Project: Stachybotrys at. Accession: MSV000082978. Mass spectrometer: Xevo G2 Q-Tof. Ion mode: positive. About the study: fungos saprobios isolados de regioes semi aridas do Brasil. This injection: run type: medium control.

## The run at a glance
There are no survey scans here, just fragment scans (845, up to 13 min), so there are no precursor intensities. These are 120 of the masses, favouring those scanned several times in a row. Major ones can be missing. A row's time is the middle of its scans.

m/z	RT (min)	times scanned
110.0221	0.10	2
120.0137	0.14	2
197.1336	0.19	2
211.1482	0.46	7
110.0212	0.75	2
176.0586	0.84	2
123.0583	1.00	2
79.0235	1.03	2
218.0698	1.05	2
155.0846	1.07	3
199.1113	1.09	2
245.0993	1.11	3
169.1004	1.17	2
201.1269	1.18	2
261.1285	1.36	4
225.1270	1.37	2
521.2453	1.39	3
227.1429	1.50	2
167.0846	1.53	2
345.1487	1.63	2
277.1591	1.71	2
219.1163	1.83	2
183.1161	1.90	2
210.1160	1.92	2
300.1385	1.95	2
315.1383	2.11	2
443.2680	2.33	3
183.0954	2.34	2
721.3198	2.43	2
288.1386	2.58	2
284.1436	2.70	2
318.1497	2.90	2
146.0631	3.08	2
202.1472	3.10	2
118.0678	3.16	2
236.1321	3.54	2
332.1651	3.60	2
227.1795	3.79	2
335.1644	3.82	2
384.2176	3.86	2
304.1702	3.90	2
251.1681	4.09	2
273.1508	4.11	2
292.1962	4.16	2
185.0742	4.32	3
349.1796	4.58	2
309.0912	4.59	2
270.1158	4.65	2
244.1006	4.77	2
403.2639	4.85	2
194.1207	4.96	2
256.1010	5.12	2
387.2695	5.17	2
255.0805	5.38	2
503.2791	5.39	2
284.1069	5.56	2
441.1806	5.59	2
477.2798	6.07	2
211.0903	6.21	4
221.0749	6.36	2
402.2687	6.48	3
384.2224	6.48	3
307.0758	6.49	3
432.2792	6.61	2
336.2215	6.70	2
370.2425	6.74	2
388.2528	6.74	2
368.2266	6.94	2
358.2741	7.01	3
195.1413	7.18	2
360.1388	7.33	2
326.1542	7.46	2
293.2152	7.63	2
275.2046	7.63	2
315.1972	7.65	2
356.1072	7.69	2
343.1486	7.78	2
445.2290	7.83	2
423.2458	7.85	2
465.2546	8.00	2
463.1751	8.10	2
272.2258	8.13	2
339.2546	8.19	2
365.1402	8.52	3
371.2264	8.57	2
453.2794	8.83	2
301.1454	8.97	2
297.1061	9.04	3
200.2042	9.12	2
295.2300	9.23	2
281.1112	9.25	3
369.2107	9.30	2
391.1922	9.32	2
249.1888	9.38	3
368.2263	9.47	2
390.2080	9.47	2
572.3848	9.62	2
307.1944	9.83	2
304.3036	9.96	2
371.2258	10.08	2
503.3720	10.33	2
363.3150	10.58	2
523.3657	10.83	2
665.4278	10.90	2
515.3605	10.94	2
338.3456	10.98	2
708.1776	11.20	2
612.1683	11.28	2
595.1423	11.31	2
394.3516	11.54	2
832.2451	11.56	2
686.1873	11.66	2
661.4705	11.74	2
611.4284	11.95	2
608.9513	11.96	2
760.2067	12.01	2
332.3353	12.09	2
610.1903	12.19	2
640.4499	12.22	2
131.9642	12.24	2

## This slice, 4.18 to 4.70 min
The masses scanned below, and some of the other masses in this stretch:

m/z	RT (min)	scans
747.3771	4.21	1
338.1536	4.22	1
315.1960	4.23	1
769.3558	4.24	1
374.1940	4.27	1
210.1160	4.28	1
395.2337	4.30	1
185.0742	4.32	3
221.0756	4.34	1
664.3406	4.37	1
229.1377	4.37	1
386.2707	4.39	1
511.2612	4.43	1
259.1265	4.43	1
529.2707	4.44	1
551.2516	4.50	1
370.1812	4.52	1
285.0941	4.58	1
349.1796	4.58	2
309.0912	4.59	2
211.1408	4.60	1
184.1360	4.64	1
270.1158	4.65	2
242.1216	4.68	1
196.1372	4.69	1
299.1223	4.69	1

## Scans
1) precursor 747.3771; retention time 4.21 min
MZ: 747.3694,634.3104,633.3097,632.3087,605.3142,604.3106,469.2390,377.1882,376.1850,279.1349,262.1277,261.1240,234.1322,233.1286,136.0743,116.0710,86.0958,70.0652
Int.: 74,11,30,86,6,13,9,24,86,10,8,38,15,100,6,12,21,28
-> C39H51N6O9+; most likely C39H50N6O9 as [M+H]+. No structure assigned. Estimated probability 0.97. Likely class: Polypeptides.
Possible structures for C39H50N6O9 [M+H]+ (probability):
CC(C)CC(NC(=O)C(Cc1ccccc1)NC(=O)C1CCC(=O)N1)C(=O)N1CCCC1C(=O)NC(Cc1ccc(O)cc1)C(=O)N1CCCC1C(=O)O (in silico): 0.16
none of these: 0.84
Assigned peaks:
747.3694 = precursor
632.3087 = C34H42N5O7+ (C5H9NO2 lost)
604.3106 = C33H42N5O6+ (C6H9NO3 lost)
376.1850 = C19H26N3O5+
261.1240 = C14H17N2O3+
233.1286 = C13H17N2O2+
116.0710 = C5H10NO2+
86.0958 = C5H12N+
70.0652 = C4H8N+

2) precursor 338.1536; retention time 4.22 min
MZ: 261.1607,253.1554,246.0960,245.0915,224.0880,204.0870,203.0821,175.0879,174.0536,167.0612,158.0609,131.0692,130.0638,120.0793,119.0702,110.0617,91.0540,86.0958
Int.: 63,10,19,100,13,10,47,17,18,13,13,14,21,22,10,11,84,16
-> Candidate ion formulas, none certain: C16H21FN3O4+, score 0.88. If right, neutral C16H20FN3O4, [M+H]+. Assuming C16H21FN3O4+: fragment formulas: 261.1607 C15H21N2O2+, 253.1554 C13H21N2O3+, 224.0880 C15H11FN+, 175.0879 C7H12FN2O2+, 174.0536 C10H8NO2+, 158.0609 C7H9FNO2+, 131.0692 C6H11O3+, 130.0638 C9H8N+, 119.0702 C5H11O3+, 110.0617 C3H9FNO2+, 91.0540 C7H7+, 86.0958 C5H12N+. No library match.

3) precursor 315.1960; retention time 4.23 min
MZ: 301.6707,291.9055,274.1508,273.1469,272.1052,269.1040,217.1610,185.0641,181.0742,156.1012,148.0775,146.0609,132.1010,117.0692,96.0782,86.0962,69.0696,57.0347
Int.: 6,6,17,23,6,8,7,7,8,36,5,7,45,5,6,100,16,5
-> Mass differences fit C3H6 to 273.1469. Small ions: 117.0692 C9H9+, 86.0962 C5H12N+, 69.0696 C5H9+. No formula scored well. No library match.

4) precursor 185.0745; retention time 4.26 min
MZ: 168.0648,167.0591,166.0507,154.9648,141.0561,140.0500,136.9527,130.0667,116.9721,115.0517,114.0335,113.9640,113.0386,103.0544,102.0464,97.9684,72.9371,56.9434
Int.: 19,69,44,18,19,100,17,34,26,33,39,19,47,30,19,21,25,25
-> Mass differences fit CH3NO to 140.0500. No formula scored well. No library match.

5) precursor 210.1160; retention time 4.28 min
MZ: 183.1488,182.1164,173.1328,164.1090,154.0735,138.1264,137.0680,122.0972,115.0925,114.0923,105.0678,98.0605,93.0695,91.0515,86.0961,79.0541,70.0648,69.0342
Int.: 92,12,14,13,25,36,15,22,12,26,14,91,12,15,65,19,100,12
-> Tentative composition C11H16NO3+. This spectrum alone may not be enough to confirm it. Estimated probability 0.62.
Assigned peaks:
182.1164 = C10H16NO2+ (CO lost)
138.1264 = C9H16N+ (C2O3 lost)
122.0972 = C8H12N+ (C3H4O3 lost)
98.0605 = C5H8NO+ (C6H8O2 lost)
93.0695 = C7H9+ (C4H7NO3 lost)
86.0961 = C5H12N+ (C6H4O3 lost)
79.0541 = C6H7+ (C5H9NO3 lost)
70.0648 = C4H8N+ (C7H8O3 lost)
69.0342 = C4H5O+ (C7H11NO2 lost)

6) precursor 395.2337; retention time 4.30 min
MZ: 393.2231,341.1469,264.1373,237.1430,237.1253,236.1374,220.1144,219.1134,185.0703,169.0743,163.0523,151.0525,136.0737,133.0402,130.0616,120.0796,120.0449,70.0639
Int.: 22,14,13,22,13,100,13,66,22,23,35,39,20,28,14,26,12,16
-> Small ions: 70.0639 C4H8N+. No formula scored well. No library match.

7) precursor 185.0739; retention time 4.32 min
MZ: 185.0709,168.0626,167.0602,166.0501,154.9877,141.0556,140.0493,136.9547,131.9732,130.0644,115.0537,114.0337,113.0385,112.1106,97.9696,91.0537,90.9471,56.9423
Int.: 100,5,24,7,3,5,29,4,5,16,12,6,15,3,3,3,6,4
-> Tentative composition C11H9N2O+. Estimated probability 0.59.
Assigned peaks:
185.0709 = precursor
167.0602 = C11H7N2+ (H2O lost)
140.0493 = C10H6N+ (CH3NO lost)
130.0644 = C9H8N+ (C2HNO lost)
115.0537 = C9H7+ (C2H2N2O lost)
113.0385 = C9H5+ (C2H4N2O lost)
91.0537 = C7H7+ (C4H2N2O lost)

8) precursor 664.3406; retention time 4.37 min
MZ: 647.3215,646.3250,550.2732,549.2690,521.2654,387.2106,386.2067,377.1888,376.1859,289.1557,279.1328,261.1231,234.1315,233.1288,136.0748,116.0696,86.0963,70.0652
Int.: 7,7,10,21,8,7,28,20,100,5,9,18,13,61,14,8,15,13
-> Tentative composition C35H46N5O8+. Estimated probability 0.79.
Assigned peaks:
646.3250 = C35H44N5O7+ (H2O lost)
549.2690 = C30H37N4O6+ (C5H9NO2 lost)
521.2654 = C30H37N2O6+ (C5H9N3O2 lost)
386.2067 = C21H28N3O4+
376.1859 = C19H26N3O5+
289.1557 = C16H21N2O3+
279.1328 = C14H19N2O4+
261.1231 = C14H17N2O3+
233.1288 = C13H17N2O2+
136.0748 = C8H10NO+
116.0696 = C5H10NO2+
86.0963 = C5H12N+
70.0652 = C4H8N+

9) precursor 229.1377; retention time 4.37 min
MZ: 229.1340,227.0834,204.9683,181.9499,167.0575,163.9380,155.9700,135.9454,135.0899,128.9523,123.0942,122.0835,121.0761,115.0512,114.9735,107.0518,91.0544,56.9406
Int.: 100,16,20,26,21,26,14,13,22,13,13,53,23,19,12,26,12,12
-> No formula scored well. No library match.

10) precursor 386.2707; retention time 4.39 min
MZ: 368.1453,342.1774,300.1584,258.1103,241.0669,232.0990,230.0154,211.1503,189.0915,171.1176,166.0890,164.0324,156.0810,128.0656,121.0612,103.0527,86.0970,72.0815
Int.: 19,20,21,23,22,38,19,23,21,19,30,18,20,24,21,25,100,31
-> Small ions: 171.1176 C13H15+, 156.0810 C11H10N+, 86.0970 C5H12N+, 72.0815 C4H10N+. No formula scored well. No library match.

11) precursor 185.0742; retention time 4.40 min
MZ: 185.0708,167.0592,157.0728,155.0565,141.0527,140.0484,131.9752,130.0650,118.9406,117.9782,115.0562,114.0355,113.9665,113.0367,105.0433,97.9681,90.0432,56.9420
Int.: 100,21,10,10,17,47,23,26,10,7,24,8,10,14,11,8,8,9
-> No formula scored well. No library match.

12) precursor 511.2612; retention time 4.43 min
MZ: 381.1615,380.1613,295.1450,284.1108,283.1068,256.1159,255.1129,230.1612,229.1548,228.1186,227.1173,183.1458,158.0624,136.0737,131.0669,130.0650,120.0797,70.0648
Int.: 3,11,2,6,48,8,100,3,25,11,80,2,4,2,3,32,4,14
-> C27H35N4O6+; most likely C27H34N4O6 as [M+H]+. No structure assigned. Estimated probability 0.96.
Assigned peaks:
283.1068 = C16H15N2O3+
255.1129 = C15H15N2O2+
229.1548 = C11H21N2O3+
227.1173 = C14H15N2O+
130.0650 = C9H8N+
70.0648 = C4H8N+

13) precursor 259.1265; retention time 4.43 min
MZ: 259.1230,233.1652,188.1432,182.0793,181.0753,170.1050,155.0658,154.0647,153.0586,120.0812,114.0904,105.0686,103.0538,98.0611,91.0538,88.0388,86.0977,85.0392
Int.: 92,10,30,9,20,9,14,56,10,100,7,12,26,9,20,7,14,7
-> C18H15N2+; most likely C18H14N2 as [M+H]+. No structure assigned. Estimated probability 0.94.
Possible structures for C18H14N2 [M+H]+ (probability):
1-benzyl-9H-pyrido[3,4-b]indole, c1ccc(Cc2nccc3c2[nH]c2ccccc23)cc1: 0.14
Marinoquinoline C, c1ccc(Cc2nc3ccccc3c3cc[nH]c23)cc1: 0.09
none of these: 0.77
Assigned peaks:
259.1230 = precursor
181.0753 = C12H9N2+ (C6H6 lost)
154.0647 = C11H8N+ (C7H7N lost)
120.0812 = C8H10N+ (C10H5N lost)
105.0686 = C8H9+ (C10H6N2 lost)
103.0538 = C8H7+ (C10H8N2 lost)
91.0538 = C7H7+ (C11H8N2 lost)

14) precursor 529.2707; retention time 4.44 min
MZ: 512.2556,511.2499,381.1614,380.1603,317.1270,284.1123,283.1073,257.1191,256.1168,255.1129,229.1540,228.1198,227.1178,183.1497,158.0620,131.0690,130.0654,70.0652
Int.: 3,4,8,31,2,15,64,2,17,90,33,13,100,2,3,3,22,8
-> Composition C27H37N4O7+; not identified further. This ion alone may not settle the call. Estimated probability 0.91.
Assigned peaks:
380.1603 = C21H22N3O4+ (C6H15NO3 lost)
283.1073 = C16H15N2O3+
255.1129 = C15H15N2O2+
229.1540 = C11H21N2O3+
227.1178 = C14H15N2O+
130.0654 = C9H8N+
70.0652 = C4H8N+

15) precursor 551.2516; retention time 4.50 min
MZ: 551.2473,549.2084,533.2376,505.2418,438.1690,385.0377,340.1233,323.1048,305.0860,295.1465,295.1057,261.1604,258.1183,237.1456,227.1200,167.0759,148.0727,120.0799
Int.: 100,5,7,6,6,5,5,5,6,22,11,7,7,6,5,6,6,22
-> Mass differences fit CH2O2 to 505.2418. Small ions: 120.0799 C8H10N+. Candidate ion formulas, none certain: C30H33F2N4O4+, score 0.09. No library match.

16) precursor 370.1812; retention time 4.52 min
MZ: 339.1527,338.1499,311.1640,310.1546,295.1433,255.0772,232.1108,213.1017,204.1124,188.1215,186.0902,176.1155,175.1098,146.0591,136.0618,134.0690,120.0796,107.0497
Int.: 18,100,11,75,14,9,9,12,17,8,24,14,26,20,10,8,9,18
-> Tentative composition C20H24N3O4+. This scan alone may not settle the call. Estimated probability 0.63.
Assigned peaks:
338.1499 = C19H20N3O3+ (CH4O lost)
310.1546 = C18H20N3O2+ (C2H4O2 lost)
295.1433 = C18H19N2O2+ (C2H5NO2 lost)
255.0772 = C14H11N2O3+ (C6H13NO lost)
232.1108 = C17H14N+ (C3H10N2O4 lost)
213.1017 = C13H13N2O+ (C7H11NO3 lost)
204.1124 = C11H14N3O+ (C9H10O3 lost)
186.0902 = C12H12NO+ (C8H12N2O3 lost)
175.1098 = C10H13N3+•
146.0591 = C9H8NO+
120.0796 = C8H10N+
107.0497 = C7H7O+

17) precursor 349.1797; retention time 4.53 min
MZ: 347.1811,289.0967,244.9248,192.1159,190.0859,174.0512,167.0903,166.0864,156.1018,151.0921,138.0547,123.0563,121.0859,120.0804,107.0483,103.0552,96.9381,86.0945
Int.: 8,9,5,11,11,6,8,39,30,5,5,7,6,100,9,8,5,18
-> C18H25N2O5+; most likely C18H24N2O5 as [M+H]+. No structure assigned. Estimated probability 0.79. Likely class: Carboxylic acids and derivatives.
Assigned peaks:
190.0859 = C11H12NO2+ (C7H13NO3 lost)
166.0864 = C9H12NO2+ (C9H13NO3 lost)
156.1018 = C8H14NO2+ (C10H11NO3 lost)
138.0547 = C7H8NO2+
120.0804 = C8H10N+
107.0483 = C7H7O+

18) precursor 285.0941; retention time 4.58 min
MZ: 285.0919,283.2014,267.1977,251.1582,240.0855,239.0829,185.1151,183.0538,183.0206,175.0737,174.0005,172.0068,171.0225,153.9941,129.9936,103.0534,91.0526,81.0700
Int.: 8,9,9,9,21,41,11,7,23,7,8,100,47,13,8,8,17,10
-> Small ions: 103.0534 C8H7+, 81.0700 C6H9+. No formula scored well. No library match.

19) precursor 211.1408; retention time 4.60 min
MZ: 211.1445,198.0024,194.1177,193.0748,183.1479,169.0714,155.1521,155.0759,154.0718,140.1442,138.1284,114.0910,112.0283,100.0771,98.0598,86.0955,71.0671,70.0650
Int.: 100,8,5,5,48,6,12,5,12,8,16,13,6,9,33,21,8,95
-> Small ions: 138.1284 C9H16N+, 86.0955 C5H12N+, 70.0650 C4H8N+. No formula scored well. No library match.

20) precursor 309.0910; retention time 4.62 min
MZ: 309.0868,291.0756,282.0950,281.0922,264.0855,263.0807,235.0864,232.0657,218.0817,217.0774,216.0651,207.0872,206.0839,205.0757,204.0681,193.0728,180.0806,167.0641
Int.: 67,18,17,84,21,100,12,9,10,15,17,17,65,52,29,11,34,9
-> C17H13N2O4+; most likely C17H12N2O4 as [M+H]+. No structure assigned. Estimated probability 0.95.
Possible structures for C17H12N2O4 [M+H]+ (probability):
Flazin, O=C(O)c1cc2c([nH]c3ccccc32)c(-c2ccc(CO)o2)n1: 0.52
O=C1c2ncccc2-c2[nH]c(=O)c3cc(CO)c(CO)cc3c21: 0.03
none of these: 0.45
Assigned peaks:
309.0868 = precursor
291.0756 = C17H11N2O3+ (H2O lost)
281.0922 = C16H13N2O3+ (CO lost)
263.0807 = C16H11N2O2+ (CH2O2 lost)
235.0864 = C15H11N2O+ (C2H2O3 lost)
216.0651 = C12H10NO3+ (C5H3NO lost)
206.0839 = C14H10N2+•
205.0757 = C14H9N2+ (C3H4O4 lost)
204.0681 = C14H8N2+•
180.0806 = C13H10N+ (C4H3NO4 lost)

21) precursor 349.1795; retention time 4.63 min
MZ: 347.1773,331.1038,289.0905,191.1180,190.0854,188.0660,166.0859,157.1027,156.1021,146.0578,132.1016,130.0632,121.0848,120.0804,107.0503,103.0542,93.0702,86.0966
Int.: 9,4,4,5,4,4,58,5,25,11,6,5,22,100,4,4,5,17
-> C18H25N2O5+; most likely C18H24N2O5 as [M+H]+. No structure assigned. Estimated probability 0.83. Likely class: Carboxylic acids and derivatives.
Possible structures for C18H24N2O5 [M+H]+ (probability):
CC(C)CC(NC(=O)CC=O)C(=O)NC(Cc1ccccc1)C(=O)O: 0.10
none of these: 0.90
Assigned peaks:
191.1180 = C11H15N2O+ (C7H10O4 lost)
190.0854 = C11H12NO2+ (C7H13NO3 lost)
166.0859 = C9H12NO2+ (C9H13NO3 lost)
156.1021 = C8H14NO2+ (C10H11NO3 lost)
132.1016 = C6H14NO2+
120.0804 = C8H10N+
93.0702 = C7H9+
86.0966 = C5H12N+

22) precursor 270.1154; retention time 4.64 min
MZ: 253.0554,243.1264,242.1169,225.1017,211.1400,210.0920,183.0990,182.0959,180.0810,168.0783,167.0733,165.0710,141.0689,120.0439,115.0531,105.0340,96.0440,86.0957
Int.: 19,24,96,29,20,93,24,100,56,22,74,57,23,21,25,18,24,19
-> C16H16NO3+; most likely C16H15NO3 as [M+H]+. No structure assigned. Estimated probability 0.82.
Assigned peaks:
242.1169 = C15H16NO2+ (CO lost)
210.0920 = C14H12NO+ (C2H4O2 lost)
182.0959 = C13H12N+ (C3H4O3 lost)
180.0810 = C13H10N+ (C3H6O3 lost)
167.0733 = C12H9N+•
141.0689 = C11H9+ (C5H7NO3 lost)
120.0439 = C7H6NO+ (C9H10O2 lost)
115.0531 = C9H7+ (C7H9NO3 lost)
105.0340 = C7H5O+ (C9H11NO2 lost)
96.0440 = C5H6NO+ (C11H10O2 lost)

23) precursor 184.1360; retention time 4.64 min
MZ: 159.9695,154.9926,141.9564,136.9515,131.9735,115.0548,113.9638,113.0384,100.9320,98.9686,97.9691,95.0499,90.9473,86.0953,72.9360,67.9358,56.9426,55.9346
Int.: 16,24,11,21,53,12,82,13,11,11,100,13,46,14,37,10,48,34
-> Tentative composition C10H18NO2+. This spectrum alone may not be enough to confirm it. Some main peaks are unassigned, so the spectrum may be mixed.

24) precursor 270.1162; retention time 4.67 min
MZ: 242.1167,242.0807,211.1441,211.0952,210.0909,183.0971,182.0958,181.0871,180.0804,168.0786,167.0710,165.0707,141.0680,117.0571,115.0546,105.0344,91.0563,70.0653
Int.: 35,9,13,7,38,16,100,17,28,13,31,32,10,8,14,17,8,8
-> C16H16NO3+; most likely C16H15NO3 as [M+H]+. No structure assigned. This scan alone may not settle the call. Estimated probability 0.76.
Assigned peaks:
242.1167 = C15H16NO2+ (CO lost)
242.0807 = C14H12NO3+ (C2H4 lost)
210.0909 = C14H12NO+ (C2H4O2 lost)
182.0958 = C13H12N+ (C3H4O3 lost)
181.0871 = C13H11N+•
180.0804 = C13H10N+ (C3H6O3 lost)
168.0786 = C9H12O3+•
167.0710 = C9H11O3+ (C7H5N lost)
165.0707 = C13H9+ (C3H7NO3 lost)
115.0546 = C9H7+ (C7H9NO3 lost)
105.0344 = C7H5O+ (C9H11NO2 lost)
70.0653 = C4H8N+

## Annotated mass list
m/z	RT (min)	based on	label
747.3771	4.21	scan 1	probably C39H50N6O9 [M+H]+
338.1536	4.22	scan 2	unknown
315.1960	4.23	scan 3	unknown
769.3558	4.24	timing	probably [M+Na]+ of the molecule that gives 747.3771 (C39H50N6O9)
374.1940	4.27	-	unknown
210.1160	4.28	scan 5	tentatively C11H16NO3+
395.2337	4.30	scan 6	unknown
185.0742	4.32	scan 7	tentatively C11H9N2O+
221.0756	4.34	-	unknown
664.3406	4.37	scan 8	tentatively C35H46N5O8+
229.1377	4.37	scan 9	unknown
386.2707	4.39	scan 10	unknown
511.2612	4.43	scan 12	probably C27H34N4O6 [M+H]+
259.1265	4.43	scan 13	probably C18H14N2 [M+H]+
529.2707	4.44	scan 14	probably C27H37N4O7+
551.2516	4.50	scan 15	unknown
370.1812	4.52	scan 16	tentatively C20H24N3O4+
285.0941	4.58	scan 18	unknown
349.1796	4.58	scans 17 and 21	probably C18H24N2O5 [M+H]+
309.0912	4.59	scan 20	probably C17H12N2O4 [M+H]+
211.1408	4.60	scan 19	unknown
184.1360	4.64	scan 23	tentatively C10H18NO2+ (the spectrum may be mixed)
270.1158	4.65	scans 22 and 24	probably C16H15NO3 [M+H]+
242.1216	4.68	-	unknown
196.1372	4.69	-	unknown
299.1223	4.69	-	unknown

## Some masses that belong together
- At 4.21 min, 2 masses probably come from one molecule, C39H50N6O9: 747.3771 [M+H]+ and 769.3558 [M+Na]+.